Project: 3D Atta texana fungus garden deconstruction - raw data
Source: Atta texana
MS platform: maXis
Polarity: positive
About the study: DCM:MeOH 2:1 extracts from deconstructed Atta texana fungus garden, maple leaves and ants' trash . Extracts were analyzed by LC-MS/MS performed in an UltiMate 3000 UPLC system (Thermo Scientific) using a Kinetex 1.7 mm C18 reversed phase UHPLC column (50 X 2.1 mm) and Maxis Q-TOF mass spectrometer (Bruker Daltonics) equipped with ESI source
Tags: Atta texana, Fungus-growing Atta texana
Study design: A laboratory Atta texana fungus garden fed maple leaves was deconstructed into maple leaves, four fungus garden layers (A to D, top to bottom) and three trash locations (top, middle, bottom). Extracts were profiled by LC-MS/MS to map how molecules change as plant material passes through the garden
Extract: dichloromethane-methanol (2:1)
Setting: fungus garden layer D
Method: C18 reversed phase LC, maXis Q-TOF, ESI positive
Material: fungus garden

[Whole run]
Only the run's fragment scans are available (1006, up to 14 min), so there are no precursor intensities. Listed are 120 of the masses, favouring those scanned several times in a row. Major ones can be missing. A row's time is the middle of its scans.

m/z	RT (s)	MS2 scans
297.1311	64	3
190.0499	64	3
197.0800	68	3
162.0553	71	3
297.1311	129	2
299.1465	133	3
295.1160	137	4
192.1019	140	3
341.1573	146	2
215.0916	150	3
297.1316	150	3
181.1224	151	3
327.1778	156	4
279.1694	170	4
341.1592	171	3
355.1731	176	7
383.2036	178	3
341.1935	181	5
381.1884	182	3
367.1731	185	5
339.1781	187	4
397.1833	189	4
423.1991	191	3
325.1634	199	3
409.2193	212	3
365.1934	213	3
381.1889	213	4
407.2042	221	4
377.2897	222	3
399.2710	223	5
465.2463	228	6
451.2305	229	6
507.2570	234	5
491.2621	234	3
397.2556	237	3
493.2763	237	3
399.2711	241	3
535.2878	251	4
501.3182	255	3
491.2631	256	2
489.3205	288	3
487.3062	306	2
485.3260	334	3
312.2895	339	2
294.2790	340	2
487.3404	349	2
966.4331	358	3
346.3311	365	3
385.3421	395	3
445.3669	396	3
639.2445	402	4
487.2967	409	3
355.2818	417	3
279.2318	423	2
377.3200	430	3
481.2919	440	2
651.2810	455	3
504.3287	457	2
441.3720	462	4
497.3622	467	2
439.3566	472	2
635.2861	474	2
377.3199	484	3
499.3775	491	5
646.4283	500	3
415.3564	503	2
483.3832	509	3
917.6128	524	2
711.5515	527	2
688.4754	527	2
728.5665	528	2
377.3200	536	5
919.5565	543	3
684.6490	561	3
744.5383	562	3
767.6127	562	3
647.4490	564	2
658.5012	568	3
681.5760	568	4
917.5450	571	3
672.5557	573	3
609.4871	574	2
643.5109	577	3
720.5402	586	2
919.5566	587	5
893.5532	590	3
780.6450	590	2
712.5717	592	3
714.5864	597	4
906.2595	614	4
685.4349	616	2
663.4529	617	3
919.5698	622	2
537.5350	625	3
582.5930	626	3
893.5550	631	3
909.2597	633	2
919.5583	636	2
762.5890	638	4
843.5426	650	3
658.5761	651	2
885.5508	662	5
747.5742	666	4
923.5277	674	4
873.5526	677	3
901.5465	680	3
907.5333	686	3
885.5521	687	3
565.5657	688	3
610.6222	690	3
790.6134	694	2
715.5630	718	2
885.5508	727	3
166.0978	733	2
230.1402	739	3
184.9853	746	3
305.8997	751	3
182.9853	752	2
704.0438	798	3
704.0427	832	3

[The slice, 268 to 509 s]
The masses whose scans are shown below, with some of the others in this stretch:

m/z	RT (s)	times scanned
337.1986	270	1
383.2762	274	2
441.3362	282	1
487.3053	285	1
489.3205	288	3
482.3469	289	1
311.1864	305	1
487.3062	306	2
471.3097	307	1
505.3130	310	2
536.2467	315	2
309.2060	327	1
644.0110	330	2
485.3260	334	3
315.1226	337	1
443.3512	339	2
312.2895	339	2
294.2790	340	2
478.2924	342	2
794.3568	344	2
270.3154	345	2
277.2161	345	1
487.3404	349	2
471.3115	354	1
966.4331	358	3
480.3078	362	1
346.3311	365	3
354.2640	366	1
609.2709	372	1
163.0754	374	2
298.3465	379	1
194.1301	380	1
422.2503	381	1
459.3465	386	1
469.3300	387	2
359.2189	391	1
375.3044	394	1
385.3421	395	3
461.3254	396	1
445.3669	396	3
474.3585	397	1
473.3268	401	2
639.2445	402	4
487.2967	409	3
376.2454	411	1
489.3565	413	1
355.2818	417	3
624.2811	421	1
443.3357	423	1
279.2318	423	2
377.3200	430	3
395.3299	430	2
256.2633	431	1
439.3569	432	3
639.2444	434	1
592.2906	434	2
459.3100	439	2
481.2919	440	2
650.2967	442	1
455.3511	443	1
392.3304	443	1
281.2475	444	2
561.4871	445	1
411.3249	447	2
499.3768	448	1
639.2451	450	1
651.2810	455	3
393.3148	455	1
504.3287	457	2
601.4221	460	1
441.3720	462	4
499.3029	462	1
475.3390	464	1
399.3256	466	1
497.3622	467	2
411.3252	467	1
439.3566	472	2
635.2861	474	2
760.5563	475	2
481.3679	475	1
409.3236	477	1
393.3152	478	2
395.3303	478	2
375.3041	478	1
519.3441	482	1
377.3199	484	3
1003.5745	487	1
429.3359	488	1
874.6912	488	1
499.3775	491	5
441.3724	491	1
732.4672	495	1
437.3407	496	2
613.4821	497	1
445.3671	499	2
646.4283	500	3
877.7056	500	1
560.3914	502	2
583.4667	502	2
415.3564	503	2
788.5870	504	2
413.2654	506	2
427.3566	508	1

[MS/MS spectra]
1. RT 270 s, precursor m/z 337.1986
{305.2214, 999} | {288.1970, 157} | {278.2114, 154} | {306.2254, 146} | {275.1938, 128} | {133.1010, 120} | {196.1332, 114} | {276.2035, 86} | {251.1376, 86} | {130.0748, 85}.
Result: Ion formula probably C17H30NaO5+. A better scan would help confirm this. Some main peaks are unassigned, so the spectrum may be mixed.

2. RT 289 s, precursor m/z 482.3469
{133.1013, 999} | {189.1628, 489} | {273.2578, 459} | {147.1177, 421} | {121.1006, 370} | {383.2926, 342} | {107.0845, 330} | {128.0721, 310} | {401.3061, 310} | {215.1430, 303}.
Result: Ranked ion formulas (unconfirmed): C27H48NO6+, score 0.63. If C27H48NO6+: assigned product ions: 401.3061 C26H41O3+, 383.2926 C26H39O2+, 273.2578 C20H33+, 215.1430 C15H19O+, 189.1628 C14H21+, 133.1013 C10H13+, 121.1006 C9H13+, 107.0845 C8H11+. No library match.

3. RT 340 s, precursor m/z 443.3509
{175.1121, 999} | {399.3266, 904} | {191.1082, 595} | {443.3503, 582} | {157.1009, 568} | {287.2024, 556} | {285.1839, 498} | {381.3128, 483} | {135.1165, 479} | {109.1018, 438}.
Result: Ion formula C29H47O3+; adduct and structure open. Class: Steroids and steroid derivatives.
Assigned peaks: 109.1018 C8H13+; 135.1165 C10H15+; 157.1009 C12H13+; 175.1121 C12H15O+; 285.1839 C19H25O2+ (loss of C10H22O); 399.3266 C27H43O2+ (loss of C2H4O); 443.3503 C29H47O3+ precursor

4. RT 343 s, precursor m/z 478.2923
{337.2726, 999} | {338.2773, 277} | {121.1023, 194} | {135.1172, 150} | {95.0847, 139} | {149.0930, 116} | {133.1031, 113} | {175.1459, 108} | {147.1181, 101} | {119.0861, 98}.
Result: lysophosphatidylethanolamine; LPE 18:2; C23H44NO7P; [M+H]+. Double-bond position and branching are not determined.
Assigned peaks: 95.0847 C7H11+; 119.0861 C9H11+; 135.1172 C10H15+; 337.2726 C21H37O3+ (loss of C2H8NO4P)

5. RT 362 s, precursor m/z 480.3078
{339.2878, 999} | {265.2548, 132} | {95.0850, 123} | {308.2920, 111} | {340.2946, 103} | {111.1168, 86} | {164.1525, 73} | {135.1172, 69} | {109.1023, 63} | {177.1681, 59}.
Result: LPE 18:1, C23H46NO7P, [M+H]+; lysophosphatidylethanolamine by its class-specific fragments. Double-bond position and branching are not determined.
Assigned peaks: 95.0850 C7H11+; 111.1168 C8H15+; 135.1172 C10H15+; 339.2878 C21H39O3+ (loss of C2H8NO4P)

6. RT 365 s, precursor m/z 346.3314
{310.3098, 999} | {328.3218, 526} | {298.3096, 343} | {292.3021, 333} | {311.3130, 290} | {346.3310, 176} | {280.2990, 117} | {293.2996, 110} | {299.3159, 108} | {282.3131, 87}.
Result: C20H44NO3+; most likely C20H43NO3 as [M+H]+. No structure assigned.
Assigned peaks: 280.2990 C19H38N+; 298.3096 C19H40NO+ (loss of CH4O2); 310.3098 C20H40NO+ (loss of 2 H2O); 328.3218 C20H42NO2+ (loss of H2O); 346.3310 C20H44NO3+ precursor

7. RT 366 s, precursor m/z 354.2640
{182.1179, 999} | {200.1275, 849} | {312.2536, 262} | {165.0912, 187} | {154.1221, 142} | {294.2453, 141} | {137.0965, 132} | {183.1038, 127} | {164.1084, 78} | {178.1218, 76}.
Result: Ion formula C20H36NO4+; adduct and structure open.
Assigned peaks: 137.0965 C9H13O+; 154.1221 C9H16NO+; 165.0912 C10H13O2+ (loss of C10H23NO2); 178.1218 C11H16NO+ (loss of C9H20O3); 182.1179 C10H16NO2+ (loss of C10H20O2); 183.1038 C13H13N+•; 200.1275 C10H18NO3+ (loss of C10H18O); 312.2536 C18H34NO3+ (loss of C2H2O)

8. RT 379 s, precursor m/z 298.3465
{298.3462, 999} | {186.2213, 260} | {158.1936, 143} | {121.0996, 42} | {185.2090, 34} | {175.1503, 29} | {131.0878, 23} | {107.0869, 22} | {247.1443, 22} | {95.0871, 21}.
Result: Ion formula C20H44N+; adduct and structure open. Class: Organonitrogen compounds.
Assigned peaks: 186.2213 C12H28N+ (loss of C8H16); 298.3462 C20H44N+ precursor

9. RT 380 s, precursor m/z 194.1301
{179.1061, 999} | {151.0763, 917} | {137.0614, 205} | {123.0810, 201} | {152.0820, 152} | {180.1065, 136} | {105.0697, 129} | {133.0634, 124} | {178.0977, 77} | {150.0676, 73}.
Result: By mass alone: 123.0810 C8H11O+, 105.0697 C8H9+. Ranked ion formulas (unconfirmed): C8H21NO2P+, score 0.36. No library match.

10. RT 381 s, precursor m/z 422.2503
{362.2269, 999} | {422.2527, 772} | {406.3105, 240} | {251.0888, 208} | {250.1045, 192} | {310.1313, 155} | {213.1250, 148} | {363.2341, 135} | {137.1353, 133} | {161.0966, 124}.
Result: Ion formula probably C21H37NNaO6+. A better scan would help confirm this.

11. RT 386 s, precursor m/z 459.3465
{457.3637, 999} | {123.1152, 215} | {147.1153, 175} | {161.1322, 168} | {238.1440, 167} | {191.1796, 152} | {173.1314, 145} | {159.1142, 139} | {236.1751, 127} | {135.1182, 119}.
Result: Ion formula probably C29H47O4+. Some main peaks are unassigned, so the spectrum may be mixed.

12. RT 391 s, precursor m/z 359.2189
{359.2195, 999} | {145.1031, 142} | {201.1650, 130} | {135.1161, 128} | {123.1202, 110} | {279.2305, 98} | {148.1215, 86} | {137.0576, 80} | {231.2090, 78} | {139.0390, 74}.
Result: Ion formula probably C20H32NaO4+.

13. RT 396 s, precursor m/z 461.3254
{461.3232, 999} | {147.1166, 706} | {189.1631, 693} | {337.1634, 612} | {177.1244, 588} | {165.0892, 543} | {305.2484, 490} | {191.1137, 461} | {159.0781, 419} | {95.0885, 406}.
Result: Ion formula C28H45O5+; adduct and structure open. Some main peaks are unassigned, so the spectrum may be mixed.

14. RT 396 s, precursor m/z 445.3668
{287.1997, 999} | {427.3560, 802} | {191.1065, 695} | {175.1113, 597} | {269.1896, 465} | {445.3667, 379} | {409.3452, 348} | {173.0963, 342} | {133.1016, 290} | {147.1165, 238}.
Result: Ion formula C29H49O3+; adduct and structure open. Class: Steroids and steroid derivatives.
Assigned peaks: 133.1016 C10H13+; 147.1165 C11H15+; 173.0963 C12H13O+; 175.1113 C12H15O+; 191.1065 C12H15O2+; 287.1997 C19H27O2+ (loss of C10H22O); 409.3452 C29H45O+ (loss of 2 H2O); 427.3560 C29H47O2+ (loss of H2O); 445.3667 C29H49O3+ precursor

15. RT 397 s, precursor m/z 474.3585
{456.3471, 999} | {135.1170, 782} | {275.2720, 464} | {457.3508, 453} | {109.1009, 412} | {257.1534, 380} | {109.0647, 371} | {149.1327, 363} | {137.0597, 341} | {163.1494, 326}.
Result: Ion formula C29H48NO4+; adduct and structure open.
Assigned peaks: 109.0647 C7H9O+; 109.1009 C8H13+; 135.1170 C10H15+; 137.0597 C8H9O2+; 149.1327 C11H17+; 257.1534 C17H21O2+; 275.2720 C20H35+ (loss of C9H13NO4); 456.3471 C29H46NO3+ (loss of H2O)

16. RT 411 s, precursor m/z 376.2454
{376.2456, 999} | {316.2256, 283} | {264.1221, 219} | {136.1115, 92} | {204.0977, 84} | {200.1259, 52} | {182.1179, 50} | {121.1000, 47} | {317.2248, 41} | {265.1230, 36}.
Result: Ion formula C20H35NNaO4+; adduct and structure open. This ion alone may not settle the call.
Assigned peaks: 136.1115 C9H14N+; 182.1179 C10H16NO2+ (loss of C10H19NaO2); 200.1259 C8H19NNaO3+ (loss of C12H16O); 316.2256 C18H31NNaO2+ (loss of C2H4O2); 376.2456 C20H35NNaO4+ precursor

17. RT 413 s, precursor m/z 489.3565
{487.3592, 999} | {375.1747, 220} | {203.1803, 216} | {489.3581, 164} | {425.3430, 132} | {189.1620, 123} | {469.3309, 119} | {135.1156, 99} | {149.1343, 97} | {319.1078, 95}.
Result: Ion formula C30H49O5+; adduct and structure open. Some main peaks are unassigned, so the spectrum may be mixed.

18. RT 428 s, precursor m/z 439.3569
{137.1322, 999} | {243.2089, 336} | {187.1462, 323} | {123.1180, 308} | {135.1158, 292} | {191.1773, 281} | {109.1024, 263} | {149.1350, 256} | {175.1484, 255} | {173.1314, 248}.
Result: Ion formula C30H47O2+; adduct and structure open.

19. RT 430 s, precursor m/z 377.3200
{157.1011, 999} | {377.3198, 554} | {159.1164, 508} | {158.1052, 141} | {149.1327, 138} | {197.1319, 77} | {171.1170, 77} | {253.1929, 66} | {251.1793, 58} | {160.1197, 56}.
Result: Ion formula probably C28H41+.
Assigned peaks: 149.1327 C11H17+; 157.1011 C12H13+; 159.1164 C12H15+; 171.1170 C13H15+; 197.1319 C15H17+ (loss of C13H24); 251.1793 C19H23+ (loss of C9H18); 377.3198 C28H41+ precursor

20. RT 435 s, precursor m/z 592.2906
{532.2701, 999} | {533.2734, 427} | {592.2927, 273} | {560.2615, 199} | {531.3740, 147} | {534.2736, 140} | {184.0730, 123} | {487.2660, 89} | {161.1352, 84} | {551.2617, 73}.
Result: Ion formula probably C34H42NO8+.
Assigned peaks: 532.2701 C32H38NO6+ (loss of C2H4O2); 551.2617 C32H39O8+ (loss of C2H3N); 560.2615 C33H38NO7+ (loss of CH4O); 592.2927 C34H42NO8+ precursor
Candidates for C34H41NO8 [M+H]+, with the chance of each: COCC1OC(=O)C(=CN2CCC(c3ccccc3)CC2)C2=C(O)C(=O)C3=C(C(OC(C)=O)CC4(C)C(O)CCC34)C21C (0.14); not listed (0.86)

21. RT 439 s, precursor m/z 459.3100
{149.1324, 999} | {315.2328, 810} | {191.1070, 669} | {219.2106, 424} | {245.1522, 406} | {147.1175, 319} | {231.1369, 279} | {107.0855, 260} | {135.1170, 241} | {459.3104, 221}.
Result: C28H43O5+; most likely C28H42O5 as [M+H]+. No structure assigned.
Assigned peaks: 107.0855 C8H11+; 135.1170 C10H15+; 147.1175 C11H15+; 149.1324 C11H17+; 191.1070 C12H15O2+; 219.2106 C16H27+; 231.1369 C15H19O2+; 245.1522 C16H21O2+; 315.2328 C21H31O2+ (loss of C7H12O3); 459.3104 C28H43O5+ precursor
Candidates for C28H42O5 [M+H]+, with the chance of each: Chaxine B, CC(C)C(C)C=CC(C)C1CCC2C(=CC(=O)OC3(C)CCC(O)CC3=O)C(=O)CCC21C (0.19); not listed (0.81)

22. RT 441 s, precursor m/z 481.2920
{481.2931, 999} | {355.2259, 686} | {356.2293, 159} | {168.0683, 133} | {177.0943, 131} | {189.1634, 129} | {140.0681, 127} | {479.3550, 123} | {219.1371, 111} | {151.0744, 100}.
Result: Appears at about the same time as scan 21, and together they fit one molecule, C28H42O5, as [M+H]+ there and [M+Na]+ here. The ion is then C28H42NaO5+.

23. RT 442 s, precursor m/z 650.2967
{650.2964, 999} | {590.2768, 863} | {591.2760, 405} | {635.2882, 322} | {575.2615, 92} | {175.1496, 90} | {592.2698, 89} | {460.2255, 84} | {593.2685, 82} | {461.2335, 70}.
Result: Ion formula probably C37H40N5O6+.

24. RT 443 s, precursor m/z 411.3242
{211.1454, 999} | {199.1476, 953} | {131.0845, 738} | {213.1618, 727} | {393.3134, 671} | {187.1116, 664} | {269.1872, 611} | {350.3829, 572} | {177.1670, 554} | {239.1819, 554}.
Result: Ion formula probably C28H43O2+. Some main peaks are unassigned, so the spectrum may be mixed.

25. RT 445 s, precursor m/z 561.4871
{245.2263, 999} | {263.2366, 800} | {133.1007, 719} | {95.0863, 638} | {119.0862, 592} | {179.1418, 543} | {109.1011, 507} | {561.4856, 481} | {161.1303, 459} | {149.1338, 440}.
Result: Ion formula C36H65O4+; adduct and structure open. Class: Fatty Acyls.
Assigned peaks: 95.0863 C7H11+; 109.1011 C8H13+; 119.0862 C9H11+; 133.1007 C10H13+; 245.2263 C18H29+; 263.2366 C18H31O+; 561.4856 C36H65O4+ precursor

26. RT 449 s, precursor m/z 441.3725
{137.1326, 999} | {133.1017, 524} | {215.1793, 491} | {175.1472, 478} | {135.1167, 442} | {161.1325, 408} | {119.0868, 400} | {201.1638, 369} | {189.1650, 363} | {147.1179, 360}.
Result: C30H49O2+; most likely C30H48O2 as [M+H]+. No structure assigned. Class: Prenol lipids.
Assigned peaks: 133.1017 C10H13+; 135.1167 C10H15+; 137.1326 C10H17+; 161.1325 C12H17+; 175.1472 C13H19+; 201.1638 C15H21+; 215.1793 C16H23+
Candidates for C30H48O2 [M+H]+, with the chance of each: Soyaspongenol C, CC1(C)C=CC2(C)CCC3(C)C(=CCC4C5(C)CCC(O)C(C)(CO)C5CCC43C)C2C1 (0.24); Betulinaldehyde, C=C(C)C1CCC2(C=O)CCC3(C)C(CCC4C5(C)CCC(O)C(C)(C)C5CCC43C)C12 (0.08); 22-Hydoxy-2-hopen-1-one, CC(C)(O)C1CCC2(C)C1CCC1(C)C2CCC2C3(C)C(=O)C=CC(C)(C)C3CCC21C (0.08); not listed (0.60)

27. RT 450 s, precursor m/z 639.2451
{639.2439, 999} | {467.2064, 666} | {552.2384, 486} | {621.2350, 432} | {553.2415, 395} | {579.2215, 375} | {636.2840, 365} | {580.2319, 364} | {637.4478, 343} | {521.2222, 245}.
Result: Ion formula probably C35H35N4O8+. Class: Tetrapyrroles and derivatives.
Assigned peaks: 552.2384 C34H34NO6+ (loss of CHN3O2); 579.2215 C33H31N4O6+ (loss of C2H4O2); 621.2350 C35H33N4O7+ (loss of H2O); 639.2439 C35H35N4O8+ precursor

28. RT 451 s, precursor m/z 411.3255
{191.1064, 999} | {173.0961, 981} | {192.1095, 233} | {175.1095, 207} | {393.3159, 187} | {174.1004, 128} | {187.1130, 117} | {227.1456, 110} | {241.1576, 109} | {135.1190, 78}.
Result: Ion formula probably C28H43O2+. A better scan would help confirm this.
Assigned peaks: 173.0961 C12H13O+; 191.1064 C12H15O2+; 241.1576 C17H21O+ (loss of C11H22O); 393.3159 C28H41O+ (loss of H2O)

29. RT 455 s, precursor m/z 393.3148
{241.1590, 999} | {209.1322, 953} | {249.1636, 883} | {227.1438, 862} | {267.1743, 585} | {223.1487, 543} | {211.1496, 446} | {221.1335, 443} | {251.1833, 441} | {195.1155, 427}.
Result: Ion formula probably C28H41O+.
Assigned peaks: 209.1322 C16H17+ (loss of C12H24O); 223.1487 C17H19+ (loss of C11H22O); 227.1438 C16H19O+ (loss of C12H22); 241.1590 C17H21O+ (loss of C11H20); 249.1636 C19H21+ (loss of C9H20O); 267.1743 C19H23O+ (loss of C9H18)

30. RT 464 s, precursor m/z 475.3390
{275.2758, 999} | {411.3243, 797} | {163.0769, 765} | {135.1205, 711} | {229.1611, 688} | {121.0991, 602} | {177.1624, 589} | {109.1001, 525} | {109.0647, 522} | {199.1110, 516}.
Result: Ion formula probably C29H47O5+. A better scan would help confirm this. Some main peaks are unassigned, so the spectrum may be mixed.

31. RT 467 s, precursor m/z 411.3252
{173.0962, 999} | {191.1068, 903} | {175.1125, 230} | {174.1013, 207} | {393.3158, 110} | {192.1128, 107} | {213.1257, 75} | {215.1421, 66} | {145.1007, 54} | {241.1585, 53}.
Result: Ion formula C28H43O2+; adduct and structure open. Class: Steroids and steroid derivatives.
Assigned peaks: 145.1007 C11H13+; 173.0962 C12H13O+; 175.1125 C12H15O+; 191.1068 C12H15O2+; 215.1421 C15H19O+ (loss of C13H24O); 241.1585 C17H21O+ (loss of C11H22O); 393.3158 C28H41O+ (loss of H2O)

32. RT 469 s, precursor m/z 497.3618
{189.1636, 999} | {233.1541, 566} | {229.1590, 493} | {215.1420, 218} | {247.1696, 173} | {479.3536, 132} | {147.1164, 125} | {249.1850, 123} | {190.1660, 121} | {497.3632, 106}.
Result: Ion formula C32H49O4+; adduct and structure open.
Assigned peaks: 147.1164 C11H15+; 189.1636 C14H21+; 215.1420 C15H19O+; 229.1590 C16H21O+; 233.1541 C15H21O2+; 247.1696 C16H23O2+; 249.1850 C16H25O2+; 479.3536 C32H47O3+ (loss of H2O); 497.3632 C32H49O4+ precursor

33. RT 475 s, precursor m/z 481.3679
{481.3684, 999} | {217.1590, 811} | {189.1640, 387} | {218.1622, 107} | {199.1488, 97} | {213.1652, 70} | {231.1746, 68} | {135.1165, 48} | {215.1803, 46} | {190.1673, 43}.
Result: Ion formula C32H49O3+; adduct and structure open.
Assigned peaks: 135.1165 C10H15+; 189.1640 C14H21+; 199.1488 C15H19+; 215.1803 C16H23+; 217.1590 C15H21O+; 231.1746 C16H23O+; 481.3684 C32H49O3+ precursor

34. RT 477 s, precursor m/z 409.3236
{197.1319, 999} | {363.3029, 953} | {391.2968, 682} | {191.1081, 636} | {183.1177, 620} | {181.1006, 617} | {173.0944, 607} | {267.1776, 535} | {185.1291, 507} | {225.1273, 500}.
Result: Formula: undetermined. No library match.

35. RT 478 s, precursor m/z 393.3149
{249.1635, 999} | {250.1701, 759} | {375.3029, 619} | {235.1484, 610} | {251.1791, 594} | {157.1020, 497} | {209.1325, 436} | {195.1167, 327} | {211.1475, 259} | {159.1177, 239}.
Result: Ion formula probably C28H41O+.
Assigned peaks: 157.1020 C12H13+; 195.1167 C15H15+ (loss of C13H26O); 209.1325 C16H17+ (loss of C12H24O); 211.1475 C16H19+ (loss of C12H22O); 235.1484 C18H19+ (loss of C10H22O); 249.1635 C19H21+ (loss of C9H20O); 250.1701 C19H22+•; 251.1791 C19H23+ (loss of C9H18O); 375.3029 C28H39+ (loss of H2O)

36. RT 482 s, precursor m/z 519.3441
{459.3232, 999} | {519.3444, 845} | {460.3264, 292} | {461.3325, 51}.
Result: Ion formula C32H48NaO4+; adduct and structure open. This ion alone may not settle the call.
Assigned peaks: 459.3232 C30H44NaO2+ (loss of C2H4O2); 519.3444 C32H48NaO4+ precursor

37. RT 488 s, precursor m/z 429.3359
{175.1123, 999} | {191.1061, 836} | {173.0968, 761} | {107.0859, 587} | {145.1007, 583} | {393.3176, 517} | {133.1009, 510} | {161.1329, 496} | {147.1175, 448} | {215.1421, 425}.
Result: C28H45O3+; most likely C28H44O3 as [M+H]+. No structure assigned. Class: Steroids and steroid derivatives.
Assigned peaks: 107.0859 C8H11+; 133.1009 C10H13+; 145.1007 C11H13+; 147.1175 C11H15+; 161.1329 C12H17+; 173.0968 C12H13O+; 175.1123 C12H15O+; 191.1061 C12H15O2+; 215.1421 C15H19O+
Candidates for C28H44O3 [M+H]+, with the chance of each: Ergosterol peroxide, CC(C)C(C)C=CC(C)C1CCC2C1(C)CCC1C23C=CC2(CC(O)CCC12C)OO3 (0.31); CC(C)CC=CC(C)C1CCC2C1(C)CCC1C23C=CC2(CC(C)(O)CCC12C)OO3 (0.09); CC(C)C(C)C=CC(C)C1CCC2(C)C1CCC1C3(C)CCC(O)CC34C=CC12OO4 (0.04); not listed (0.56)

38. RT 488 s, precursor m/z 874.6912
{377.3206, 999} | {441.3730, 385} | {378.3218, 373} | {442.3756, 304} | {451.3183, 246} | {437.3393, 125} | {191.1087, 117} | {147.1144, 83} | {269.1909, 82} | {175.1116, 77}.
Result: Ion formula C56H92NO6+; adduct and structure open. Class: Glycerolipids.
Assigned peaks: 175.1116 C12H15O+; 269.1909 C19H25O+; 377.3206 C28H41+; 437.3393 C30H45O2+; 441.3730 C30H49O2+; 451.3183 C30H43O3+

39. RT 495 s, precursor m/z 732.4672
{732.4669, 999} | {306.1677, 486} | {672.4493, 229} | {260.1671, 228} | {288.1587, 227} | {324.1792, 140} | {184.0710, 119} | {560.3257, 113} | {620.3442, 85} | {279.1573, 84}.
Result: Formula: undetermined. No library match.

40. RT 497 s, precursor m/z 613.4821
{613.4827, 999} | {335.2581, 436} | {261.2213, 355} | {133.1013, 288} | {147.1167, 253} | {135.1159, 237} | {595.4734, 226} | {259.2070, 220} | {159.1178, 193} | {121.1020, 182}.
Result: C39H65O5+; most likely C39H64O5 as [M+H]+. No structure assigned. Class: Glycerolipids.
Assigned peaks: 121.1020 C9H13+; 133.1013 C10H13+; 135.1159 C10H15+; 147.1167 C11H15+; 261.2213 C18H29O+; 335.2581 C21H35O3+; 595.4734 C39H63O4+ (loss of H2O); 613.4827 C39H65O5+ precursor

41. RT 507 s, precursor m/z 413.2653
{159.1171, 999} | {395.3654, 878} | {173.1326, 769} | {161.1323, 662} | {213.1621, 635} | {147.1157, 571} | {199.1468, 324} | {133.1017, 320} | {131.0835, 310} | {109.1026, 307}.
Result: C24H38NaO4+; most likely C24H38O4 as [M+Na]+. No structure assigned.
Assigned peaks: 133.1017 C10H13+; 159.1171 C12H15+; 161.1323 C12H17+; 173.1326 C13H17+

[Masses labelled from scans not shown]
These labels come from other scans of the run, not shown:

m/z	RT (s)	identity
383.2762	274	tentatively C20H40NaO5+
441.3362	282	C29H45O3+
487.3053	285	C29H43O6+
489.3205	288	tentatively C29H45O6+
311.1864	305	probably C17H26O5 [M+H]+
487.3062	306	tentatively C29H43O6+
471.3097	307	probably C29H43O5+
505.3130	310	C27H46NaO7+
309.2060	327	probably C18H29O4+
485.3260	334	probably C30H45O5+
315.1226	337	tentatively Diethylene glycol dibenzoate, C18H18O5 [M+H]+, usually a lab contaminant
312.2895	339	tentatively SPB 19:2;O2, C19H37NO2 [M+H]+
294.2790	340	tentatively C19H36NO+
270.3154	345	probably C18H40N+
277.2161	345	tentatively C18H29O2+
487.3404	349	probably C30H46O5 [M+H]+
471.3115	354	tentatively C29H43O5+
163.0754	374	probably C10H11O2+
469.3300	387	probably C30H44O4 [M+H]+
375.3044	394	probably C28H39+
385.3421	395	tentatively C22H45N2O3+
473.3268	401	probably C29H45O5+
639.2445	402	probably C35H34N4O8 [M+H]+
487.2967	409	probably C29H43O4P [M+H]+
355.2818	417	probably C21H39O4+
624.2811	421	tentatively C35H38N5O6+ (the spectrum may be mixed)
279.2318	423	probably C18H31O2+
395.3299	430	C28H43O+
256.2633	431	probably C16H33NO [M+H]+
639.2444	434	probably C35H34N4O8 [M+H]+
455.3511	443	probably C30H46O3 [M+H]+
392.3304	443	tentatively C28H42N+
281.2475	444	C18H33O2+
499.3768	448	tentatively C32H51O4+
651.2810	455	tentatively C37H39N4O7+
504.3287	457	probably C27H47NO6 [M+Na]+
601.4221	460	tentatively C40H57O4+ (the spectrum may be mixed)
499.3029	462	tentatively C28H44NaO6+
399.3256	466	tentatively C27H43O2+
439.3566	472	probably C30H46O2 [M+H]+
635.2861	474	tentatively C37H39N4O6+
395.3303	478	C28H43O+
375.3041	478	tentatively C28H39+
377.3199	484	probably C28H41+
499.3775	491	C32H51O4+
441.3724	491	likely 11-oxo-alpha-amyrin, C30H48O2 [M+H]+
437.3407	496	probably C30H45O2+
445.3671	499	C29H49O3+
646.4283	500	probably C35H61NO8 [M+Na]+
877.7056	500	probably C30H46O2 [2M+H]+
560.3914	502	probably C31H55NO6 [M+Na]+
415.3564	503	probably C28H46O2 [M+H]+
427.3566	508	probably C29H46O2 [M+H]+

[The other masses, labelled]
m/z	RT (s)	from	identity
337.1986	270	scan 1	tentatively C17H30NaO5+ (the spectrum may be mixed)
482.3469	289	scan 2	unlabelled
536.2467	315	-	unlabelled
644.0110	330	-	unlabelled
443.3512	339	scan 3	C29H47O3+
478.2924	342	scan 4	LPE 18:2, C23H44NO7P [M+H]+
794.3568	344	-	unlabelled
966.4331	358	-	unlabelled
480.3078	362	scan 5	LPE 18:1, C23H46NO7P [M+H]+
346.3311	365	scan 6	probably C20H43NO3 [M+H]+
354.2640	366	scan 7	C20H36NO4+
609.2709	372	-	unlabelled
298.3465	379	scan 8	C20H44N+
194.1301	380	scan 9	unlabelled
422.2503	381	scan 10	tentatively C21H37NNaO6+
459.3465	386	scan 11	tentatively C29H47O4+ (the spectrum may be mixed)
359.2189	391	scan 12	tentatively C20H32NaO4+
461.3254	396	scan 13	probably C28H45O5+ (the spectrum may be mixed)
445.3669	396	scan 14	C29H49O3+
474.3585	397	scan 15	C29H48NO4+
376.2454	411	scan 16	probably C20H35NNaO4+
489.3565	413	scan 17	probably C30H49O5+ (the spectrum may be mixed)
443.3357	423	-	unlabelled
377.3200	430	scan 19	tentatively C28H41+
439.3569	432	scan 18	probably C30H47O2+
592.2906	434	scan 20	tentatively C34H42NO8+
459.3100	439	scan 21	probably C28H42O5 [M+H]+
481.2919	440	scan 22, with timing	probably [M+Na]+ of the molecule that gives 459.3100 (C28H42O5)
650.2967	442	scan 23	tentatively C37H40N5O6+
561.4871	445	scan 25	C36H65O4+
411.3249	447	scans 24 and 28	tentatively C28H43O2+ (the spectrum may be mixed)
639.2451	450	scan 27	tentatively C35H35N4O8+
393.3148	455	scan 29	tentatively C28H41O+
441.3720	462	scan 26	probably C30H48O2 [M+H]+
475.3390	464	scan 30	tentatively C29H47O5+ (the spectrum may be mixed)
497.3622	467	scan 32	C32H49O4+
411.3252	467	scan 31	C28H43O2+
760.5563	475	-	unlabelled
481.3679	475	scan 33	C32H49O3+
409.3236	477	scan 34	unlabelled
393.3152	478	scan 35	tentatively C28H41O+
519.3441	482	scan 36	probably C32H48NaO4+
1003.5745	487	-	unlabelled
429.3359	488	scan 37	probably C28H44O3 [M+H]+
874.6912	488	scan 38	C56H92NO6+
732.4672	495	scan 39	unlabelled
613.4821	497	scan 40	probably C39H64O5 [M+H]+
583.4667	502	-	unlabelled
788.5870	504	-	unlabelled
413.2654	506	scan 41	probably C24H38O4 [M+Na]+

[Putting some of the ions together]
- At 439 s, 2 masses probably come from one molecule, C28H42O5: 459.3100 [M+H]+ and 481.2919 [M+Na]+.